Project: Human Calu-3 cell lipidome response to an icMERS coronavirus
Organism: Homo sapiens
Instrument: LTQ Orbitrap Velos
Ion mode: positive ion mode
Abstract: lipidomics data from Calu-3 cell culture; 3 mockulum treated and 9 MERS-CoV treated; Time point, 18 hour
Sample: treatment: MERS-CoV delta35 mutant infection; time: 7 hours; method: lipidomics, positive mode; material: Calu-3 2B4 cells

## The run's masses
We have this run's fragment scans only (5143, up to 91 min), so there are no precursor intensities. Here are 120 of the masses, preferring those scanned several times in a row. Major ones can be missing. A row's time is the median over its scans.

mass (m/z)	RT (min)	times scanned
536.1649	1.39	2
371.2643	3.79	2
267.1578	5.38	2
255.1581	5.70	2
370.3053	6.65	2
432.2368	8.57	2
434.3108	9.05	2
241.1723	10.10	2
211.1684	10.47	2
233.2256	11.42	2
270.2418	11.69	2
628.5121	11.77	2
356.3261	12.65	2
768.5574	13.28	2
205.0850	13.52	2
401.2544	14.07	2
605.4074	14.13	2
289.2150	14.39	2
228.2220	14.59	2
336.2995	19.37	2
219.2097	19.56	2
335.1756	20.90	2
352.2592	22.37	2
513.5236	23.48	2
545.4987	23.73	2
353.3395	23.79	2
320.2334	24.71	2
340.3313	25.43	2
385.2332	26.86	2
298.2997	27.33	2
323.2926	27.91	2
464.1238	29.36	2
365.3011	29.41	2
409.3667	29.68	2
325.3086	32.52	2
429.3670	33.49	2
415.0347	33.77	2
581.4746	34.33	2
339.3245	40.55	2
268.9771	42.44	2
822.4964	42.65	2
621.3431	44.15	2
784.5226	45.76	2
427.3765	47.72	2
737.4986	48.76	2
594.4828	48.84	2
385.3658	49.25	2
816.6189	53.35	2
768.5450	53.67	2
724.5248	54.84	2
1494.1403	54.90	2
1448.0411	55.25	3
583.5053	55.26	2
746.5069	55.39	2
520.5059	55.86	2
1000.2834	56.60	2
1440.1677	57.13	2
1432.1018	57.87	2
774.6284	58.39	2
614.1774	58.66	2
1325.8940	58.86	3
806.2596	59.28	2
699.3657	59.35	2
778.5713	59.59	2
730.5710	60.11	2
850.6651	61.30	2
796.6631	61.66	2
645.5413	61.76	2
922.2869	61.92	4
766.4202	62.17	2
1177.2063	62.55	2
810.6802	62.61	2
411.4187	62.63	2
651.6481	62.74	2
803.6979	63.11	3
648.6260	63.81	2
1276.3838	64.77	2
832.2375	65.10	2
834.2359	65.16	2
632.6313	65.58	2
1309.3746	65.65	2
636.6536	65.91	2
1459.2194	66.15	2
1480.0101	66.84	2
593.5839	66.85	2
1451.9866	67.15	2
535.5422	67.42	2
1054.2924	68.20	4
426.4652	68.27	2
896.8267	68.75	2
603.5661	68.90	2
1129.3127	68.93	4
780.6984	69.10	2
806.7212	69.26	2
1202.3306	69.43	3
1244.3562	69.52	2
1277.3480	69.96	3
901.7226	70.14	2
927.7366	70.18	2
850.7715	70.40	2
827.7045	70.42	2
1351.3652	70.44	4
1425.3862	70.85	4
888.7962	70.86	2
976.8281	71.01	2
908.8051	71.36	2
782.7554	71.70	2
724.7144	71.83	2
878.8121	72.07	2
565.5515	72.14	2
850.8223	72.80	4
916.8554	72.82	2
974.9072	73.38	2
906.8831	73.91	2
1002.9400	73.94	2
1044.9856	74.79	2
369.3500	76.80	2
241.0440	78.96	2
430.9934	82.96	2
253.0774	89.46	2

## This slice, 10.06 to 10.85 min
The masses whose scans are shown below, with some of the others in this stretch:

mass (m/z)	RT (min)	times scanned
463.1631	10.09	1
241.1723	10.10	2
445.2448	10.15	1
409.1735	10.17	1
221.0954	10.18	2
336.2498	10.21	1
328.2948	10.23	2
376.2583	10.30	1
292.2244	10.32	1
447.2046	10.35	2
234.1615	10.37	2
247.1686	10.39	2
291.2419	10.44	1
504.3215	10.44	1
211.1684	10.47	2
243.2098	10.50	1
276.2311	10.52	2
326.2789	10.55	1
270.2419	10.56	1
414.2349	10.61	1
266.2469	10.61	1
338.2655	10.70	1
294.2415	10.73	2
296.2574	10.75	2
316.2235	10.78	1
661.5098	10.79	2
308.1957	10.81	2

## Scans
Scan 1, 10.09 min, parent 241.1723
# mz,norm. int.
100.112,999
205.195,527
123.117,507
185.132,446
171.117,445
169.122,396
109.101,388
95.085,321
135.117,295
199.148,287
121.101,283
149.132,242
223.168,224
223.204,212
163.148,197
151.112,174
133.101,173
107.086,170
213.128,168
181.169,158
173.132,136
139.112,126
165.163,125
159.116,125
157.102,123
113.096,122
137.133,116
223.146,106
[M+H]+ of C13H24N2S, probably N,N'-Dicyclohexylthiourea, S=C(NC1CCCCC1)NC1CCCCC1. A better scan would help confirm this.
Fragment ions: 181.169: C11H21N2+ loss of C2H4S | 165.163: C12H21+ loss of CH4N2S | 163.148: C12H19+ loss of CH6N2S | 149.132: C11H17+ loss of C2H8N2S | 137.133: C10H17+ | 135.117: C10H15+ | 133.101: C10H13+ | 123.117: C9H15+ | 121.101: C9H13+ | 109.101: C8H13+ | 107.086: C8H11+ | 100.112: C6H14N+ | 95.085: C7H11+
Structure candidates for C13H24N2S [M+H]+, most likely first: N,N'-Dicyclohexylthiourea, S=C(NC1CCCCC1)NC1CCCCC1, p=0.80 | other, p=0.20

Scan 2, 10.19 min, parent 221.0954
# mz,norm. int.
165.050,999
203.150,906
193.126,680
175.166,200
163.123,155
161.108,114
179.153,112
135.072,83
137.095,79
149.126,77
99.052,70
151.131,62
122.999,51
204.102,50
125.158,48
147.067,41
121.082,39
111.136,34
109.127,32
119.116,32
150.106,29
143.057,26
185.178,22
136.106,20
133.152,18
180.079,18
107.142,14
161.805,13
The ion is C16H13O+. A better scan would help confirm this. Much of the strong signal is not assigned to this ion.

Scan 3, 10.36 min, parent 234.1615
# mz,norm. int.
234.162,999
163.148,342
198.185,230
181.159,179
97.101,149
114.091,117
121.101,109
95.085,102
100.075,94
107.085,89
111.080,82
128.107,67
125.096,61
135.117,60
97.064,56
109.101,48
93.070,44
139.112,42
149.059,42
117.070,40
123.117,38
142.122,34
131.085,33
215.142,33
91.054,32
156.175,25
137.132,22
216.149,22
Ion formula probably C12H25ClNO+.
Fragment ions: 234.162: precursor | 198.185: C12H24NO+ loss of HCl | 156.175: C10H22N+ loss of C2H3ClO | 142.122: C8H16NO+ loss of C4H9Cl | 137.132: C10H17+ | 128.107: C7H14NO+ | 125.096: C8H13O+ | 123.117: C9H15+ | 121.101: C9H13+ | 114.091: C6H12NO+ | 111.080: C7H11O+ | 109.101: C8H13+ | 107.085: C8H11+ | 100.075: C5H10NO+ | 97.101: C7H13+ | 97.064: C6H9O+ | 95.085: C7H11+ | 93.070: C7H9+

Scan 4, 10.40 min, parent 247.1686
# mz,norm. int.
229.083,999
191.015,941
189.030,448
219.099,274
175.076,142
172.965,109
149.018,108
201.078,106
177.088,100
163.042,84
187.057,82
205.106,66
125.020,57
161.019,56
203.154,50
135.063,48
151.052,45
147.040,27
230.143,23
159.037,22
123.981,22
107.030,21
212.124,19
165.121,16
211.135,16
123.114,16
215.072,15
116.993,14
The ion is C16H23O2+. A better scan would help confirm this. Much of the strong signal is not assigned to this ion.

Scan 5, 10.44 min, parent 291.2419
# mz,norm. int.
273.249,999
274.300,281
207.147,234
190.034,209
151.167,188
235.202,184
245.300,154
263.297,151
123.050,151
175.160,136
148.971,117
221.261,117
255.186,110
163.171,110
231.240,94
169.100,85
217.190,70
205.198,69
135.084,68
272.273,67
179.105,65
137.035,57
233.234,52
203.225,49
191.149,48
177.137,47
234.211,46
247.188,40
Ion formula probably C18H31N2O+. A better scan would help confirm this. Much of the strong signal is not assigned to this ion.

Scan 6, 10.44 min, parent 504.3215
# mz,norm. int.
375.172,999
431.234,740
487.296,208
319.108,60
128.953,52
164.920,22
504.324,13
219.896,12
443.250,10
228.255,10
Ion formula probably C29H47NO4P+.
Fragment ions: 504.324: precursor | 487.296: C29H44O4P+ loss of NH3 | 431.234: C25H36O4P+ loss of C4H11N | 375.172: C21H28O4P+
Structure candidates for C29H43O4P [M+NH4]+, most likely first: CC(C)(C)c1cc2c(c(C(C)(C)C)c1)OP(=O)(O)Oc1c(cc(C(C)(C)C)cc1C(C)(C)C)C2, p=0.47 | other, p=0.53

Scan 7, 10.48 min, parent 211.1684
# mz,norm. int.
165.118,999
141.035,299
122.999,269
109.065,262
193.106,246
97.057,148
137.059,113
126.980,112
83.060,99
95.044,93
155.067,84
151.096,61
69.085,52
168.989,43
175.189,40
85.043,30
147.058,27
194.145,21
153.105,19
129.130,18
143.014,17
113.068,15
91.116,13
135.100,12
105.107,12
Ion formula probably C13H23O2+. A better scan would help confirm this. Much of the strong signal is not assigned to this ion.

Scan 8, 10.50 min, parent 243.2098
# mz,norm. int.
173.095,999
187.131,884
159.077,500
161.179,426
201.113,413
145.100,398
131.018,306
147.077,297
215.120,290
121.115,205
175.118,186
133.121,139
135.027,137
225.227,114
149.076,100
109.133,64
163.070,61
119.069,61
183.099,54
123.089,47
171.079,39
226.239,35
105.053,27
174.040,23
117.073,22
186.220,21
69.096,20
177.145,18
The ion is C18H27+. A better scan would help confirm this. Much of the strong signal is not assigned to this ion.

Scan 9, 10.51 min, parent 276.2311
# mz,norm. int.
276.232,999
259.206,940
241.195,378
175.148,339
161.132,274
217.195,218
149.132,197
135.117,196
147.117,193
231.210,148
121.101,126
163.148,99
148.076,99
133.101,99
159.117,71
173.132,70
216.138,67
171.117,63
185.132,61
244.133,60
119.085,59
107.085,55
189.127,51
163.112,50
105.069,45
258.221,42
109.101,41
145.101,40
Tentatively the lipid FA 18:4 amide (C18H29NO, [M+H]+).
Fragment ions: 276.232: precursor | 259.206: C18H27O+ loss of NH3 | 258.221: C18H28N+ loss of H2O | 241.195: C18H25+ loss of H2O + NH3 | 231.210: C17H27+ loss of CH3NO | 217.195: C16H25+ loss of C2H5NO | 189.127: C13H17O+ loss of C5H13N | 175.148: C13H19+ | 173.132: C13H17+ | 163.148: C12H19+ | 163.112: C11H15O+ | 161.132: C12H17+ | 159.117: C12H15+ | 149.132: C11H17+ | 148.076: C9H10NO+ | 147.117: C11H15+ | 145.101: C11H13+ | 135.117: C10H15+ | 133.101: C10H13+ | 121.101: C9H13+ | 119.085: C9H11+ | 109.101: C8H13+ | 107.085: C8H11+ | 105.069: C8H9+

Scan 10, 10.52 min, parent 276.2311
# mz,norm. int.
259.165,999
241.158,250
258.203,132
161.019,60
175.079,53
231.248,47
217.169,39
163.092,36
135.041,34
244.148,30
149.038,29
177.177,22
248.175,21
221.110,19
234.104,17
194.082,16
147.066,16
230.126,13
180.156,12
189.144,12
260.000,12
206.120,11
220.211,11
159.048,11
The ion is C18H30NO+. A better scan would help confirm this. Much of the strong signal is not assigned to this ion.

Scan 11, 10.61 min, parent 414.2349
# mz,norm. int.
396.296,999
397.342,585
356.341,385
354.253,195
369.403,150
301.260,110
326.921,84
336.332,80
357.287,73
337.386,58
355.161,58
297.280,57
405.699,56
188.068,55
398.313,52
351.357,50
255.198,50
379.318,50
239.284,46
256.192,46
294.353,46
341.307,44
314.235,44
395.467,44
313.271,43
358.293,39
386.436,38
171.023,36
The ion is C21H33N3NaO4+. This ion alone may not settle the call.

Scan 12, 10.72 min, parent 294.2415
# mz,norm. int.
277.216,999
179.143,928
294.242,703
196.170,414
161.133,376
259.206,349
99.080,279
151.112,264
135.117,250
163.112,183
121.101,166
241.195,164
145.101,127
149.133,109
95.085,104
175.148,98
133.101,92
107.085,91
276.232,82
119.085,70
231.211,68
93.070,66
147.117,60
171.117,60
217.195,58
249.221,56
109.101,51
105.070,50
The ion is C18H32NO2+.
Fragment ions: 294.242: precursor | 277.216: C18H29O2+ loss of NH3 | 276.232: C18H30NO+ loss of H2O | 259.206: C18H27O+ loss of H2O + NH3 | 249.221: C17H29O+ loss of CH3NO | 241.195: C18H25+ loss of 2 H2O + NH3 | 231.211: C17H27+ loss of CH5NO2 | 217.195: C16H25+ loss of C2H7NO2 | 196.170: C12H22NO+ loss of C6H10O | 179.143: C12H19O+ | 175.148: C13H19+ | 163.112: C11H15O+ | 161.133: C12H17+ | 151.112: C10H15O+ | 149.133: C11H17+ | 147.117: C11H15+ | 145.101: C11H13+ | 135.117: C10H15+ | 133.101: C10H13+ | 121.101: C9H13+ | 119.085: C9H11+ | 109.101: C8H13+ | 107.085: C8H11+ | 105.070: C8H9+ | 99.080: C6H11O+ | 95.085: C7H11+ | 93.070: C7H9+

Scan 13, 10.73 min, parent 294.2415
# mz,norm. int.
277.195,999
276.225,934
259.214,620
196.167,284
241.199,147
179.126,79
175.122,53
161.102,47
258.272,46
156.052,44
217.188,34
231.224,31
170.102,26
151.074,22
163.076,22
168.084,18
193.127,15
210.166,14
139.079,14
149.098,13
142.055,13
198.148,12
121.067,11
The ion is C18H32NO2+. A better scan would help confirm this. Much of the strong signal is not assigned to this ion.

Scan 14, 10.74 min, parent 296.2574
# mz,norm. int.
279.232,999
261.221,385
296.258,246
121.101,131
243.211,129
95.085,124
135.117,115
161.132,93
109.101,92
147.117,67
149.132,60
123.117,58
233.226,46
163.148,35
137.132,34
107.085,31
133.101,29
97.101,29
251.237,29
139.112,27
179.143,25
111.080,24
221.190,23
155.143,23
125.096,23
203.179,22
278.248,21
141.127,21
The ion is C18H34NO2+.
Fragment ions: 296.258: precursor | 279.232: C18H31O2+ loss of NH3 | 261.221: C18H29O+ loss of H2O + NH3 | 243.211: C18H27+ loss of 2 H2O + NH3 | 233.226: C17H29+ loss of CH5NO2 | 161.132: C12H17+ | 149.132: C11H17+ | 147.117: C11H15+ | 135.117: C10H15+ | 123.117: C9H15+ | 121.101: C9H13+ | 109.101: C8H13+ | 95.085: C7H11+

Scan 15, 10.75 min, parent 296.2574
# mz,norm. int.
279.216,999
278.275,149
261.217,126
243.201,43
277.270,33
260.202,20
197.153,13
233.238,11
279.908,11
The ion is C18H34NO2+. A better scan would help confirm this. Much of the strong signal is not assigned to this ion.

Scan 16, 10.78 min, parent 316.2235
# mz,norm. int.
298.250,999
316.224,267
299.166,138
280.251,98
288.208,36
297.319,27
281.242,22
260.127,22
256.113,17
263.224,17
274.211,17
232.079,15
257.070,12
The ion is C18H31NNaO2+. This ion alone may not settle the call. Much of the strong signal is not assigned to this ion.

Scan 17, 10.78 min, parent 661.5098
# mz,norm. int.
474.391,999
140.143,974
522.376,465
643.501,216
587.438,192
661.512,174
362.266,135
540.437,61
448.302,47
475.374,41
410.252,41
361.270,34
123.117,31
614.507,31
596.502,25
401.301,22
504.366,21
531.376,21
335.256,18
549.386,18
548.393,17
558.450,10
Precursor loses H2O to 643.501. Low-mass fragments fit 140.143 C9H18N+. Formula candidates: C37H70N2NaO6+ 0.09.

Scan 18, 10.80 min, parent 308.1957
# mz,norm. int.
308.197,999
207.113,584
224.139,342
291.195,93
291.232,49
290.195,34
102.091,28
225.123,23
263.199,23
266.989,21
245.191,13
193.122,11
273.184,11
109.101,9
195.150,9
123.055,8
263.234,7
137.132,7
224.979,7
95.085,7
C16H26N3O3+; most likely C16H25N3O3 as [M+H]+. No structure assigned.
Fragment ions: 308.197: precursor | 291.195: C16H25N3O2+• | 225.123: C11H17N2O3+ loss of C5H9N | 224.139: C11H18N3O2+ loss of C5H8O | 207.113: C11H15N2O2+ | 102.091: C5H12NO+

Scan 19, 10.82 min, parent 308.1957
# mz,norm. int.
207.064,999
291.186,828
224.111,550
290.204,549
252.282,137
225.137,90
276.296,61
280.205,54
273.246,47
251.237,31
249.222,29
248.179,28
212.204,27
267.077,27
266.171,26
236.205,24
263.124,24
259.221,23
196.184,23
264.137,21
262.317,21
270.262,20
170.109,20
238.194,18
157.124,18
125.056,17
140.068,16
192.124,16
Ion formula probably C16H26N3O3+. A better scan would help confirm this. Much of the strong signal is not assigned to this ion.

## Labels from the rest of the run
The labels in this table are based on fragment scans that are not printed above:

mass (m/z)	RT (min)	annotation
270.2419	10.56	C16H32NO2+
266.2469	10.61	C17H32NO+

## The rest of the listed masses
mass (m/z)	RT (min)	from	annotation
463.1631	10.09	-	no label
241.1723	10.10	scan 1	likely N,N'-Dicyclohexylthiourea, C13H24N2S [M+H]+, usually a lab contaminant
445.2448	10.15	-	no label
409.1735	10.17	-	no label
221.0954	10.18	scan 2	probably C16H13O+ (the spectrum may be mixed)
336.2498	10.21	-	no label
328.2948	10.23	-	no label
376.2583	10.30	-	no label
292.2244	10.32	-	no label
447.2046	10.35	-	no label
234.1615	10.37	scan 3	tentatively C12H25ClNO+
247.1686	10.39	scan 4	probably C16H23O2+ (the spectrum may be mixed)
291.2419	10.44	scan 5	tentatively C18H31N2O+ (the spectrum may be mixed)
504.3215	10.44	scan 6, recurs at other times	tentatively C29H47NO4P+ (perhaps background, or a peak's tail)
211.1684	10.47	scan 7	tentatively C13H23O2+ (the spectrum may be mixed)
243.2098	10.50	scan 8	probably C18H27+ (the spectrum may be mixed)
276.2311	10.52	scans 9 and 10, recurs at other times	tentatively FA 18:4 amide, C18H29NO [M+H]+ (perhaps background, or a peak's tail)
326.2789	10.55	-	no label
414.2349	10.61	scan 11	probably C21H33N3NaO4+
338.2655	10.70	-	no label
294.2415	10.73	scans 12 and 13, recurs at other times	C18H32NO2+ (perhaps background, or a peak's tail)
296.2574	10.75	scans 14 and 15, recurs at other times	C18H34NO2+ (perhaps background, or a peak's tail)
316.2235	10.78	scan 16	probably C18H31NNaO2+ (the spectrum may be mixed)
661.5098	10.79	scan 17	no label
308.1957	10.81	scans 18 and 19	probably C16H25N3O3 [M+H]+